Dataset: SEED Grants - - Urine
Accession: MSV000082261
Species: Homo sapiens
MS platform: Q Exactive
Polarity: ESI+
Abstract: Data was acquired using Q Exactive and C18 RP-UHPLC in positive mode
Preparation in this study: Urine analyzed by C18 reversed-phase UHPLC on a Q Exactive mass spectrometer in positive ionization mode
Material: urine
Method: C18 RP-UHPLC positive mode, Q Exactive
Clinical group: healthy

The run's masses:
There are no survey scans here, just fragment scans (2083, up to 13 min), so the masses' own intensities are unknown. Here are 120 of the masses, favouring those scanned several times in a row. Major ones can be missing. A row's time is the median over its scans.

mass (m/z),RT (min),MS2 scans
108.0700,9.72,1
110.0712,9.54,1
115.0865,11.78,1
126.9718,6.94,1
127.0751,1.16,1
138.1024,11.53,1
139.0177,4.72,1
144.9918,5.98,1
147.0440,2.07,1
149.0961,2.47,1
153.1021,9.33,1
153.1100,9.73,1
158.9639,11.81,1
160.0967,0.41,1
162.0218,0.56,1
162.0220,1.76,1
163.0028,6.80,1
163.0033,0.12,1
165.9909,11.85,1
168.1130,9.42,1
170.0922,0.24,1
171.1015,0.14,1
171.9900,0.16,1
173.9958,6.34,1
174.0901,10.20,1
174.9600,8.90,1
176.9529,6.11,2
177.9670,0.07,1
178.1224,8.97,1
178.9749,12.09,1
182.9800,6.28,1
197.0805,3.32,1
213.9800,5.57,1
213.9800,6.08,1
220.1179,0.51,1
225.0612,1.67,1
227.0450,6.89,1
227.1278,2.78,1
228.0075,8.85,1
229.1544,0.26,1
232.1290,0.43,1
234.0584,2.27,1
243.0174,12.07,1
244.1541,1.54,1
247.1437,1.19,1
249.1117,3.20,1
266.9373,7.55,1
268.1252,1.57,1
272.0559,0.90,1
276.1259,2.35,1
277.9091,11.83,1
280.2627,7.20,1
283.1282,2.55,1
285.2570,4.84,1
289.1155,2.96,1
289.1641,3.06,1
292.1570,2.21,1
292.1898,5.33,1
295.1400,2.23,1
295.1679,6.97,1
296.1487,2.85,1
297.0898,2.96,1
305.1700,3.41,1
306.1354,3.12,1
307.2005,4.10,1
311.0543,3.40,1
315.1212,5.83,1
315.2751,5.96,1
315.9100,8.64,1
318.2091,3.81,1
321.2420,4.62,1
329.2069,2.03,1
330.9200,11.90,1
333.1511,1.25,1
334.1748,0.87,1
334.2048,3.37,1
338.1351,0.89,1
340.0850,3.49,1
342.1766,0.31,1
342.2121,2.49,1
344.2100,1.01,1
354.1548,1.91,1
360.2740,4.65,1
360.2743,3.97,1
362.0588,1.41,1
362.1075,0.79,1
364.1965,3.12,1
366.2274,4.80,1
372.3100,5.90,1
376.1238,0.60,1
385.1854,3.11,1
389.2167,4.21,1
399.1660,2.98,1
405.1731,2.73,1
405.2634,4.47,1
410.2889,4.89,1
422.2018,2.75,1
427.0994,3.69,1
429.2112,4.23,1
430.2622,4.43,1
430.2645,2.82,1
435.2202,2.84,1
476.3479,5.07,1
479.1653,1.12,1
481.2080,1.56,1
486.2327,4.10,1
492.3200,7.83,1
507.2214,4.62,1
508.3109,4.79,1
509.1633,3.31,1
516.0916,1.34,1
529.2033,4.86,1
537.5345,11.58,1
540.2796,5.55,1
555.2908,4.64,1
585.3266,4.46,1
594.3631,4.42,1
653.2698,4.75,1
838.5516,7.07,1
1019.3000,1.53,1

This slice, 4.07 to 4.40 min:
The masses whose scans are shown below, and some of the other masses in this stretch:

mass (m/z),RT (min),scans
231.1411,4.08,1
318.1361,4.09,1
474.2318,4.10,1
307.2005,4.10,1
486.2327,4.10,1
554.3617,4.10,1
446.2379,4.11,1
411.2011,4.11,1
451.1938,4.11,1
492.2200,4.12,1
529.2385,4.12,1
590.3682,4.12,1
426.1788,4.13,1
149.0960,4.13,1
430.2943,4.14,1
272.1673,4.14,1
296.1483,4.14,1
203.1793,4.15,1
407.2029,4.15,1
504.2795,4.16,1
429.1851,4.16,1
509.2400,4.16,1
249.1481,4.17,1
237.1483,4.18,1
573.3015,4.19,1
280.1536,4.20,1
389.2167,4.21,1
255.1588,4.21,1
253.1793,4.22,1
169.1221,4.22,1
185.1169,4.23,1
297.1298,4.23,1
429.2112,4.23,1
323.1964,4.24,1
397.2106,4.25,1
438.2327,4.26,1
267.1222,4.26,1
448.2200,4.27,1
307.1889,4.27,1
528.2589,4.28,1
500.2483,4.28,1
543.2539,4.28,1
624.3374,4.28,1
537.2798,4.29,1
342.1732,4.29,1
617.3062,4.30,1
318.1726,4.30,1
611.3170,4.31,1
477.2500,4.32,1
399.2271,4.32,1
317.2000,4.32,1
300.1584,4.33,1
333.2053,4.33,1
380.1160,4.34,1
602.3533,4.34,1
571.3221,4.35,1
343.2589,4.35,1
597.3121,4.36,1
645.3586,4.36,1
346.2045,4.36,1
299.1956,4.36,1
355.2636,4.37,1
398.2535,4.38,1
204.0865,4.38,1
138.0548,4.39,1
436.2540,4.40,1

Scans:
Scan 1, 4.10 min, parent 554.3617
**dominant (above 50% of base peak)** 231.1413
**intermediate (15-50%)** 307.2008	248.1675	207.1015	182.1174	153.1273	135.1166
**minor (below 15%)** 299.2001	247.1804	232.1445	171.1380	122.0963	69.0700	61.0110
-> Low-mass fragments fit 171.1380 C10H19O2+, 153.1273 C10H17O+, 135.1166 C10H15+, 69.0700 C5H9+. Formula: undetermined. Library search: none.

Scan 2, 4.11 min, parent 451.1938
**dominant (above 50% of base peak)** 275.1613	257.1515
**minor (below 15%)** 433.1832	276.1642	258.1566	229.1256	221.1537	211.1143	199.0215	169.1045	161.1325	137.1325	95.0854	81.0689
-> Likely formula C21H32O9 ([M+Na]+, ion C21H32NaO9+).
Assigned peaks:
- 81.0689: C6H9+
- 95.0854: C7H11+
- 137.1325: C10H17+
- 161.1325: C12H17+
- 199.0215: C6H8NaO6+
- 221.1537: C14H21O2+
- 257.1515: C15H22NaO2+
- 275.1613: C15H24NaO3+
- 433.1832: C21H30NaO8+ loss of H2O

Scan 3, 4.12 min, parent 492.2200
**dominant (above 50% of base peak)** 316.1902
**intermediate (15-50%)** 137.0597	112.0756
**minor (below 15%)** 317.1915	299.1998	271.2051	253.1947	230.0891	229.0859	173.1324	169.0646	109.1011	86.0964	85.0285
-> Ion formula C23H35NNaO9+; adduct and structure open. This ion alone may not settle the call.
Assigned peaks:
- 85.0285: C4H5O2+
- 86.0964: C5H12N+
- 109.1011: C8H13+
- 112.0756: C6H10NO+
- 137.0597: C8H9O2+
- 169.0646: C12H9O+
- 173.1324: C13H17+
- 229.0859: C14H13O3+
- 253.1947: C19H25+
- 271.2051: C19H27O+
- 299.1998: C20H27O2+
- 316.1902: C19H26NO3+

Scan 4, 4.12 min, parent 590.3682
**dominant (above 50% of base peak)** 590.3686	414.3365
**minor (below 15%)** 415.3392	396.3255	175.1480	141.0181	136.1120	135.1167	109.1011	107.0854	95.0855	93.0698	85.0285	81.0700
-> Likely formula C33H51NO8 ([M+H]+, ion C33H52NO8+). Class: Steroids and steroid derivatives.
Assigned peaks:
- 81.0700: C6H9+
- 85.0285: C4H5O2+
- 93.0698: C7H9+
- 95.0855: C7H11+
- 107.0854: C8H11+
- 109.1011: C8H13+
- 135.1167: C10H15+
- 136.1120: C9H14N+
- 141.0181: C6H5O4+
- 175.1480: C13H19+
- 396.3255: C27H42NO+
- 414.3365: C27H44NO2+
- 590.3686: C33H52NO8+ precursor

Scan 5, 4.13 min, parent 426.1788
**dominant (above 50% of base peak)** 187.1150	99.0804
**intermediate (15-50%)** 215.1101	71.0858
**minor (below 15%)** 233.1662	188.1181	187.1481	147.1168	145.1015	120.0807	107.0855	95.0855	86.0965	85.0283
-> Low-mass fragments fit 147.1168 C11H15+, 120.0807 C8H10N+, 99.0804 C6H11O+, 85.0283 C4H5O2+, 71.0858 C5H11+. Candidate ion formulas, none certain: C17H32NO9S+, score 0.46. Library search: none.

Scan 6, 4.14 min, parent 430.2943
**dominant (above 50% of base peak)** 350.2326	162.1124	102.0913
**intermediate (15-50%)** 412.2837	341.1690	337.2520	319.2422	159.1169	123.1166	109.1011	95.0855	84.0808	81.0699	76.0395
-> Ion formula C26H40NO4+; adduct and structure open. Class: Steroids and steroid derivatives.
Assigned peaks:
- 76.0395: C2H6NO2+
- 81.0699: C6H9+
- 84.0808: C5H10N+
- 95.0855: C7H11+
- 102.0913: C5H12NO+
- 109.1011: C8H13+
- 123.1166: C9H15+
- 159.1169: C12H15+
- 162.1124: C7H16NO3+
- 319.2422: C24H31+
- 337.2520: C24H33O+ loss of C2H7NO3
- 350.2326: C20H32NO4+ loss of C6H8
- 412.2837: C26H38NO3+ loss of H2O

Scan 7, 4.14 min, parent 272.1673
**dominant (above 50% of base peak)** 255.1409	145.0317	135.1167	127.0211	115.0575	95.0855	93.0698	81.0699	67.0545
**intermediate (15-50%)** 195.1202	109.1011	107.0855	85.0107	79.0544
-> Ion formula C14H26NO2S+; adduct and structure open.
Assigned peaks:
- 67.0545: C5H7+
- 79.0544: C6H7+
- 81.0699: C6H9+
- 85.0107: C4H5S+
- 93.0698: C7H9+
- 95.0855: C7H11+
- 107.0855: C8H11+
- 109.1011: C8H13+
- 115.0575: C6H11S+
- 127.0211: C6H7OS+
- 135.1167: C10H15+
- 145.0317: C6H9O2S+
- 195.1202: C12H19S+ loss of C2H7NO2
- 255.1409: C14H23O2S+ loss of NH3

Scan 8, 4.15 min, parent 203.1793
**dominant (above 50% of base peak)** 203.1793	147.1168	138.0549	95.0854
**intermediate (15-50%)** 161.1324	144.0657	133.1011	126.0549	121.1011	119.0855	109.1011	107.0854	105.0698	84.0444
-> Ion formula C15H23+; adduct and structure open.
Assigned peaks:
- 95.0854: C7H11+
- 105.0698: C8H9+ loss of C7H14
- 107.0854: C8H11+ loss of C7H12
- 109.1011: C8H13+ loss of C7H10
- 119.0855: C9H11+ loss of C6H12
- 121.1011: C9H13+ loss of C6H10
- 133.1011: C10H13+ loss of C5H10
- 147.1168: C11H15+ loss of C4H8
- 161.1324: C12H17+ loss of C3H6
- 203.1793: C15H23+ precursor

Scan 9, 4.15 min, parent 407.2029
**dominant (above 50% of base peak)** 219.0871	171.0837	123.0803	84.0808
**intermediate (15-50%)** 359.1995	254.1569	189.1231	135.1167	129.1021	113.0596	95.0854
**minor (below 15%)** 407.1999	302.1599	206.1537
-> Likely formula C18H34N2O4S2 ([M+H]+, ion C18H35N2O4S2+). Class: Carboxylic acids and derivatives.
Ranked candidates for C18H34N2O4S2 [M+H]+:
- CSCCC(CCCCC(=O)NCCCCC(NC(C)=O)C(=O)O)SC (in silico) (12%)
- none of these (88%)
Assigned peaks:
- 84.0808: C5H10N+
- 95.0854: C7H11+
- 113.0596: C6H9O2+
- 123.0803: C8H11O+
- 129.1021: C6H13N2O+
- 135.1167: C10H15+
- 171.0837: C9H15OS+
- 189.1231: C8H17N2O3+
- 206.1537: C13H20NO+
- 219.0871: C10H19OS2+
- 254.1569: C14H24NOS+
- 302.1599: C15H28NOS2+
- 359.1995: C17H31N2O4S+ loss of CH4S
- 407.1999: C18H35N2O4S2+ precursor

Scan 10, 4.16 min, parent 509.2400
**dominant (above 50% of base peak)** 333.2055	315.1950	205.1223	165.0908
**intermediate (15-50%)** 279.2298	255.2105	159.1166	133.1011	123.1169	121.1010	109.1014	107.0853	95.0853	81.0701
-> Low-mass fragments fit 159.1166 C12H15+, 133.1011 C10H13+, 123.1169 C9H15+, 121.1010 C9H13+, 109.1014 C8H13+, 107.0853 C8H11+, 95.0853 C7H11+, 81.0701 C6H9+. Formula: undetermined. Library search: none.

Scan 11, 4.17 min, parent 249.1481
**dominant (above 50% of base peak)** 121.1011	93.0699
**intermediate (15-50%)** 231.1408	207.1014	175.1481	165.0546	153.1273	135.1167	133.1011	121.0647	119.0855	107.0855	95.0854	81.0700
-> Likely formula C15H20O3 ([M+H]+, ion C15H21O3+).
Assigned peaks:
- 81.0700: C6H9+
- 93.0699: C7H9+
- 95.0854: C7H11+
- 107.0855: C8H11+
- 119.0855: C9H11+
- 121.0647: C8H9O+
- 121.1011: C9H13+
- 133.1011: C10H13+
- 135.1167: C10H15+
- 153.1273: C10H17O+ loss of C5H4O2
- 165.0546: C9H9O3+ loss of C6H12
- 175.1481: C13H19+ loss of C2H2O3
- 207.1014: C12H15O3+ loss of C3H6

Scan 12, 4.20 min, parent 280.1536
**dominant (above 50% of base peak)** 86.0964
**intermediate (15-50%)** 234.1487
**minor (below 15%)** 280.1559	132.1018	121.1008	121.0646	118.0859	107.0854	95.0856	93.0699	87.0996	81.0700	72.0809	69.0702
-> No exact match. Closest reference: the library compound, CCC(C)C(NC(=O)CCc1ccccc1)C(=O)O ([M+H]+ 264.1594), shifted by +15.9949 (+O). (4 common, 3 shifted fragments) Formula C15H21NO4, [M+H]+. The link is tentative.
Assigned peaks:
- 69.0702: C5H9+
- 86.0964: C5H12N+
- 121.0646: C8H9O+
- 132.1018: C6H14NO2+
- 234.1487: C14H20NO2+ loss of CH2O2
- 280.1559: C15H22NO4+ precursor

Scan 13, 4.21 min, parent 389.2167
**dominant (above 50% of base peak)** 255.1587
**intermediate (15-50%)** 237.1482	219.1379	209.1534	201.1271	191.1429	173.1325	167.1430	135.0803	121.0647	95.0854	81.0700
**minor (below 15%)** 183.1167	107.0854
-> Likely formula C19H32O8 ([M+H]+, ion C19H33O8+).
Assigned peaks:
- 81.0700: C6H9+
- 95.0854: C7H11+
- 107.0854: C8H11+
- 121.0647: C8H9O+
- 135.0803: C9H11O+
- 167.1430: C11H19O+
- 173.1325: C13H17+
- 183.1167: C14H15+
- 191.1429: C13H19O+
- 201.1271: C14H17O+
- 209.1534: C13H21O2+
- 237.1482: C14H21O3+
- 255.1587: C14H23O4+

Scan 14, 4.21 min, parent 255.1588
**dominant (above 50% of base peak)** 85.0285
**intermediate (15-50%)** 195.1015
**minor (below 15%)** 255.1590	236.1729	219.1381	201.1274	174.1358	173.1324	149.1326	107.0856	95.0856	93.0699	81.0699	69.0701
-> Ion formula C14H23O4+; adduct and structure open.
Assigned peaks:
- 69.0701: C5H9+
- 81.0699: C6H9+
- 85.0285: C4H5O2+
- 93.0699: C7H9+
- 95.0856: C7H11+
- 107.0856: C8H11+
- 149.1326: C11H17+
- 173.1324: C13H17+
- 195.1015: C11H15O3+ loss of C3H8O
- 201.1274: C14H17O+ loss of 3 H2O
- 219.1381: C14H19O2+ loss of 2 H2O
- 255.1590: C14H23O4+ precursor

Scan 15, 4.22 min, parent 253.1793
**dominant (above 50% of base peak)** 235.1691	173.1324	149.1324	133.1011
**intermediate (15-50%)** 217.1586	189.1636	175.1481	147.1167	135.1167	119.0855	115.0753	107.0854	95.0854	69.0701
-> Ion formula C15H25O3+; adduct and structure open.
Assigned peaks:
- 69.0701: C5H9+
- 95.0854: C7H11+
- 107.0854: C8H11+
- 115.0753: C6H11O2+
- 119.0855: C9H11+
- 133.1011: C10H13+
- 135.1167: C10H15+
- 147.1167: C11H15+
- 149.1324: C11H17+
- 173.1324: C13H17+
- 175.1481: C13H19+ loss of C2H6O3
- 189.1636: C14H21+ loss of CH2O2 + H2O
- 217.1586: C15H21O+ loss of 2 H2O
- 235.1691: C15H23O2+ loss of H2O

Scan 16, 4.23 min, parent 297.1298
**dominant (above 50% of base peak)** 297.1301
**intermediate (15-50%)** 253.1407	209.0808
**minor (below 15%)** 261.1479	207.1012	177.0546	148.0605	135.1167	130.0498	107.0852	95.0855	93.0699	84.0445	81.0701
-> Precursor loses CO2 to 253.1407. Low-mass fragments fit 148.0605 C5H10NO4+, 135.1167 C10H15+, 130.0498 C5H8NO3+, 107.0852 C8H11+, 95.0855 C7H11+, 93.0699 C7H9+, 84.0445 C4H6NO+, 81.0701 C6H9+. Often a marker: 84.0445 (glutamate or glutamine fragment); isomers are possible. Formula: undetermined. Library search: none.

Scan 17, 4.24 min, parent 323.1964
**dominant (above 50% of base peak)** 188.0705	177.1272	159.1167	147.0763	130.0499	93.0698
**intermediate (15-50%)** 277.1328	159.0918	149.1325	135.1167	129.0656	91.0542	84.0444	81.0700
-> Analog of FA 11:2 amide of glutamine; mass difference +12.0000, +C. (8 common, 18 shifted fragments) Ion C17H27N2O4+, neutral C17H26N2O4. The link is tentative.
Assigned peaks:
- 81.0700: C6H9+
- 84.0444: C4H6NO+
- 91.0542: C7H7+
- 93.0698: C7H9+
- 129.0656: C5H9N2O2+
- 130.0499: C5H8NO3+
- 135.1167: C10H15+
- 147.0763: C5H11N2O3+
- 149.1325: C11H17+
- 159.1167: C12H15+
- 177.1272: C12H17O+

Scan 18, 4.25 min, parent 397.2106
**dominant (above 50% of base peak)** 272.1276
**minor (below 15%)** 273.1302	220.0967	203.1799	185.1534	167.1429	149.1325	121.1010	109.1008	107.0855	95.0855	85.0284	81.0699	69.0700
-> Low-mass fragments fit 167.1429 C11H19O+, 149.1325 C11H17+, 95.0855 C7H11+. Formula: undetermined. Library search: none.

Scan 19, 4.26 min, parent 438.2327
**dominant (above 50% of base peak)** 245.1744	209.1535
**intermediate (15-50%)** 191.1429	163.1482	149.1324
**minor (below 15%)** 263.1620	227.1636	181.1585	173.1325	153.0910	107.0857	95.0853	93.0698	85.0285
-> Likely formula C19H32O10 ([M+NH4]+, ion C19H36NO10+).
Assigned peaks:
- 85.0285: C4H5O2+
- 93.0698: C7H9+
- 95.0853: C7H11+
- 107.0857: C8H11+
- 149.1324: C11H17+
- 153.0910: C9H13O2+
- 163.1482: C12H19+
- 173.1325: C13H17+
- 181.1585: C12H21O+
- 191.1429: C13H19O+
- 209.1535: C13H21O2+
- 227.1636: C13H23O3+
- 245.1744: C13H25O4+

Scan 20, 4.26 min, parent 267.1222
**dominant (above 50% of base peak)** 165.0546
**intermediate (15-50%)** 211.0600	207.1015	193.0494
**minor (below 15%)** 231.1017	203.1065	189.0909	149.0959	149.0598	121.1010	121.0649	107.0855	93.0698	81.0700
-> Ion formula C14H19O5+; adduct and structure open.
Assigned peaks:
- 81.0700: C6H9+
- 93.0698: C7H9+
- 107.0855: C8H11+
- 121.0649: C8H9O+
- 121.1010: C9H13+
- 149.0598: C9H9O2+
- 149.0959: C10H13O+
- 165.0546: C9H9O3+
- 189.0909: C12H13O2+ loss of C2H6O3
- 193.0494: C10H9O4+ loss of C4H10O
- 203.1065: C13H15O2+ loss of CH2O2 + H2O
- 207.1015: C12H15O3+ loss of C2H4O2
- 211.0600: C10H11O5+ loss of C4H8
- 231.1017: C14H15O3+ loss of 2 H2O

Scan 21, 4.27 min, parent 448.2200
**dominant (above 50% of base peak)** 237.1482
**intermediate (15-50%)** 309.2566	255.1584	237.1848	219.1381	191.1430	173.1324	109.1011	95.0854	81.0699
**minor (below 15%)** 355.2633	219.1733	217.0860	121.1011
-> Likely formula C20H30O10 ([M+NH4]+, ion C20H34NO10+).
Assigned peaks:
- 81.0699: C6H9+
- 95.0854: C7H11+
- 109.1011: C8H13+
- 121.1011: C9H13+
- 173.1324: C13H17+
- 191.1430: C13H19O+
- 217.0860: C13H13O3+
- 219.1381: C14H19O2+
- 219.1733: C15H23O+
- 237.1482: C14H21O3+
- 237.1848: C15H25O2+
- 255.1584: C14H23O4+

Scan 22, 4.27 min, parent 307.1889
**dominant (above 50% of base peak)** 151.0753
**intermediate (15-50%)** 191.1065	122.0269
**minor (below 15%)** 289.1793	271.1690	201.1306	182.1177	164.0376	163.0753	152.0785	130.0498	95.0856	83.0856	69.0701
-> Likely formula C18H26O4 ([M+H]+, ion C18H27O4+).
Ranked candidates for C18H26O4 [M+H]+:
- 5'-Carboxy-gamma-chromanol, Cc1c(O)cc2c(c1C)OC(C)(CCCC(C)C(=O)O)CC2 (43%)
- none of these (57%)
Assigned peaks:
- 69.0701: C5H9+
- 83.0856: C6H11+
- 95.0856: C7H11+
- 151.0753: C9H11O2+
- 163.0753: C10H11O2+
- 191.1065: C12H15O2+
- 271.1690: C18H23O2+ loss of 2 H2O
- 289.1793: C18H25O3+ loss of H2O

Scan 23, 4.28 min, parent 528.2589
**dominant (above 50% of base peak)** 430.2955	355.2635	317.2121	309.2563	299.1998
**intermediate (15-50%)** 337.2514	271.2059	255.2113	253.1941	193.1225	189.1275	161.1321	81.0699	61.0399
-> Likely formula C26H41NO8S ([M+H]+, ion C26H42NO8S+). Class: Steroids and steroid derivatives.
Ranked candidates for C26H41NO8S [M+H]+:
- CC(CCC(=O)NCC(=O)O)C1CCC2C3CCC4CC(OS(=O)(=O)O)CCC4(C)C3CC(=O)C12C (in silico) (12%)
- none of these (88%)
Assigned peaks:
- 81.0699: C6H9+
- 161.1321: C12H17+
- 189.1275: C13H17O+
- 193.1225: C12H17O2+
- 253.1941: C19H25+
- 255.2113: C19H27+
- 271.2059: C19H27O+
- 299.1998: C20H27O2+
- 309.2563: C23H33+
- 317.2121: C20H29O3+
- 337.2514: C24H33O+
- 355.2635: C24H35O2+
- 430.2955: C26H40NO4+ loss of H2O4S

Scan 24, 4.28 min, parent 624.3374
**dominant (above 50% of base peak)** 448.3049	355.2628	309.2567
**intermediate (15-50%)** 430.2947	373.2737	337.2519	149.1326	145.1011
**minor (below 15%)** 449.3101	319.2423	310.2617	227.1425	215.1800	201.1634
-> Likely formula C32H49NO11 ([M+H]+, ion C32H50NO11+). Class: Steroids and steroid derivatives.
Assigned peaks:
- 145.1011: C11H13+
- 149.1326: C11H17+
- 201.1634: C15H21+
- 215.1800: C16H23+
- 227.1425: C16H19O+
- 309.2567: C23H33+
- 319.2423: C24H31+
- 337.2519: C24H33O+
- 355.2628: C24H35O2+
- 373.2737: C24H37O3+
- 430.2947: C26H40NO4+
- 448.3049: C26H42NO5+

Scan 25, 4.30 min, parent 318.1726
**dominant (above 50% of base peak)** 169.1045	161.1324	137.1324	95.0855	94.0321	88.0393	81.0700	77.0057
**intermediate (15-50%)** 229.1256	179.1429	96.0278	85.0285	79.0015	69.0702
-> Ion formula probably C15H28NO4S+.
Assigned peaks:
- 69.0702: C5H9+
- 77.0057: C2H5OS+
- 81.0700: C6H9+
- 85.0285: C4H5O2+
- 88.0393: C3H6NO2+
- 94.0321: C2H8NOS+
- 95.0855: C7H11+
- 137.1324: C10H17+
- 161.1324: C12H17+
- 169.1045: C10H17S+
- 179.1429: C12H19O+
- 229.1256: C12H21O2S+ loss of C3H7NO2

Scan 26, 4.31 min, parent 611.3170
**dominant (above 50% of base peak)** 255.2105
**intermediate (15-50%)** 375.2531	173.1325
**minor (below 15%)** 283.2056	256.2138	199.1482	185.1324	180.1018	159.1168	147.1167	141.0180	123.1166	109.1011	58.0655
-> Low-mass fragments fit 173.1325 C13H17+, 159.1168 C12H15+, 109.1011 C8H13+. Candidate ion formulas, none certain: C30H47N2O11+, score 0.24. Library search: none.

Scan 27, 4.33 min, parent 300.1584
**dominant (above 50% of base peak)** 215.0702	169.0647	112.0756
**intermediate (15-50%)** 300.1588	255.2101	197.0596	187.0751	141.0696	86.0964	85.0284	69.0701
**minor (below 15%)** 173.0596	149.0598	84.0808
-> Likely formula C18H21NO3 ([M+H]+, ion C18H22NO3+).
Ranked candidates for C18H21NO3 [M+H]+:
- O=C(C=CC=CC=Cc1ccc(O)c(O)c1)N1CCCCC1 (44%)
- O=C(CC=CC=Cc1ccc2c(c1)OCO2)N1CCCCC1 (3%)
- none of these (53%)
Assigned peaks:
- 69.0701: C5H9+
- 84.0808: C5H10N+
- 85.0284: C4H5O2+
- 86.0964: C5H12N+
- 112.0756: C6H10NO+
- 141.0696: C11H9+
- 149.0598: C9H9O2+
- 169.0647: C12H9O+
- 173.0596: C11H9O2+
- 187.0751: C12H11O2+
- 197.0596: C13H9O2+
- 215.0702: C13H11O3+ loss of C5H11N
- 300.1588: C18H22NO3+ precursor

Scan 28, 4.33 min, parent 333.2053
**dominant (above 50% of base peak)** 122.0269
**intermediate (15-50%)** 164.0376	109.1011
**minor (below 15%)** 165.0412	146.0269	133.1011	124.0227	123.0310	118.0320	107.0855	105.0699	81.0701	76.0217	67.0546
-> Ion formula probably C20H29O4+. Some main peaks are unassigned, so the spectrum may be mixed.

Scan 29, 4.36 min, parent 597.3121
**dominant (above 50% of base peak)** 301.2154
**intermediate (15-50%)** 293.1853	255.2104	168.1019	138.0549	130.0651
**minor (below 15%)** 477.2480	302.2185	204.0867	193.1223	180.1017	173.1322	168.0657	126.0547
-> Low-mass fragments fit 173.1322 C13H17+, 168.0657 C8H10NO3+, 138.0549 C7H8NO2+, 130.0651 C9H8N+, 126.0547 C6H8NO2+. Often a marker: 130.0651 (indole methylene); isomers are possible. Candidate ion formulas, none certain: C28H45N4O10+, score 0.16. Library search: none.

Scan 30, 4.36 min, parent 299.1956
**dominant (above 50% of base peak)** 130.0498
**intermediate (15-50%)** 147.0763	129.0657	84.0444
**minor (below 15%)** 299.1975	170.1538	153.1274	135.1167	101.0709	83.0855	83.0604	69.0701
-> Ion formula C15H27N2O4+; adduct and structure open. Class: Carboxylic acids and derivatives.
Assigned peaks:
- 69.0701: C5H9+
- 83.0604: C4H7N2+
- 84.0444: C4H6NO+
- 101.0709: C4H9N2O+
- 129.0657: C5H9N2O2+
- 130.0498: C5H8NO3+
- 147.0763: C5H11N2O3+
- 153.1274: C10H17O+
- 170.1538: C10H20NO+
- 299.1975: C15H27N2O4+ precursor

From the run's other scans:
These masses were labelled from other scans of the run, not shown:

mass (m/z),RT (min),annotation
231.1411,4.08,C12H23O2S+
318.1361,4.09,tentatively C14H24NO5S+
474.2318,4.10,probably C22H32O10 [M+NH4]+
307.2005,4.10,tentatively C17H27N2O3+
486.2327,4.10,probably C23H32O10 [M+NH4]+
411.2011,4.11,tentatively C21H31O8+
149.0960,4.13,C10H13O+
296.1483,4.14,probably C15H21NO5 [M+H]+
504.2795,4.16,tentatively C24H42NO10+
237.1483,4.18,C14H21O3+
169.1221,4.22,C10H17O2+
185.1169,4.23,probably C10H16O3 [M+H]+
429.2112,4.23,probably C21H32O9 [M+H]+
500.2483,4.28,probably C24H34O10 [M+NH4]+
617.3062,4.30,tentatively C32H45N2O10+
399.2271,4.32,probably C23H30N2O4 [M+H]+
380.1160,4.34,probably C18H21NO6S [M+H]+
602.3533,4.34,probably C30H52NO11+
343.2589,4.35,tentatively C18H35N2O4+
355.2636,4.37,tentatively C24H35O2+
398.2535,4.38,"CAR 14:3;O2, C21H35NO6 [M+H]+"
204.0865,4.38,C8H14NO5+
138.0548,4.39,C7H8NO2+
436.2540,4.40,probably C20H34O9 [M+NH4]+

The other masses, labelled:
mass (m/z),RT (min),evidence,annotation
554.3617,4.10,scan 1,no label
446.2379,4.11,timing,probably [M+NH4]+ of the molecule that gives 451.1938 (C21H32O9)
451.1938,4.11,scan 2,probably C21H32O9 [M+Na]+
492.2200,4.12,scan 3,probably C23H35NNaO9+
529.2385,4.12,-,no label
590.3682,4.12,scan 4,probably C33H51NO8 [M+H]+
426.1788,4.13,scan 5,no label
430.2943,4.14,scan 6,C26H40NO4+
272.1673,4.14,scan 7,C14H26NO2S+
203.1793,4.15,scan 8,C15H23+
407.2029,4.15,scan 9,probably C18H34N2O4S2 [M+H]+
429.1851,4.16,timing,probably [M+Na]+ of the molecule that gives 407.2029 (C18H34N2O4S2)
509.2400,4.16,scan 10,no label
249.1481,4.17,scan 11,probably C15H20O3 [M+H]+
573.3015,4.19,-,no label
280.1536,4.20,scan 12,probably C15H21NO4 [M+H]+
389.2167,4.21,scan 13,probably C19H32O8 [M+H]+
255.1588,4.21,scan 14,C14H23O4+
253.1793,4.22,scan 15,C15H25O3+
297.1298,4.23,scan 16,no label
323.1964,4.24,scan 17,C17H27N2O4+
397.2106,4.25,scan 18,no label
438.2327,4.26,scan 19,probably C19H32O10 [M+NH4]+
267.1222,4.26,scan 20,C14H19O5+
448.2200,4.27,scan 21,probably C20H30O10 [M+NH4]+
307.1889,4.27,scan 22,probably C18H26O4 [M+H]+
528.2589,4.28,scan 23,probably C26H41NO8S [M+H]+
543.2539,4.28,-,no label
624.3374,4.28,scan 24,probably C32H49NO11 [M+H]+
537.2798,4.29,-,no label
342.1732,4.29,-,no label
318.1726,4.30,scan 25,tentatively C15H28NO4S+
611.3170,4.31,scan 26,no label
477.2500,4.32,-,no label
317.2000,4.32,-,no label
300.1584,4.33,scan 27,probably C18H21NO3 [M+H]+
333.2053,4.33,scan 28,tentatively C20H29O4+ (the spectrum may be mixed)
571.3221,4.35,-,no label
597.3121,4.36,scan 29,no label
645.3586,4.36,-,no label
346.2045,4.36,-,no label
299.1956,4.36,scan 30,C15H27N2O4+

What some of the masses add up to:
- At 4.11 min, 2 masses probably come from one molecule, C21H32O9: 451.1938 [M+Na]+ and 446.2379 [M+NH4]+.
- At 4.15 min, 2 masses probably come from one molecule, C18H34N2O4S2: 407.2029 [M+H]+ and 429.1851 [M+Na]+.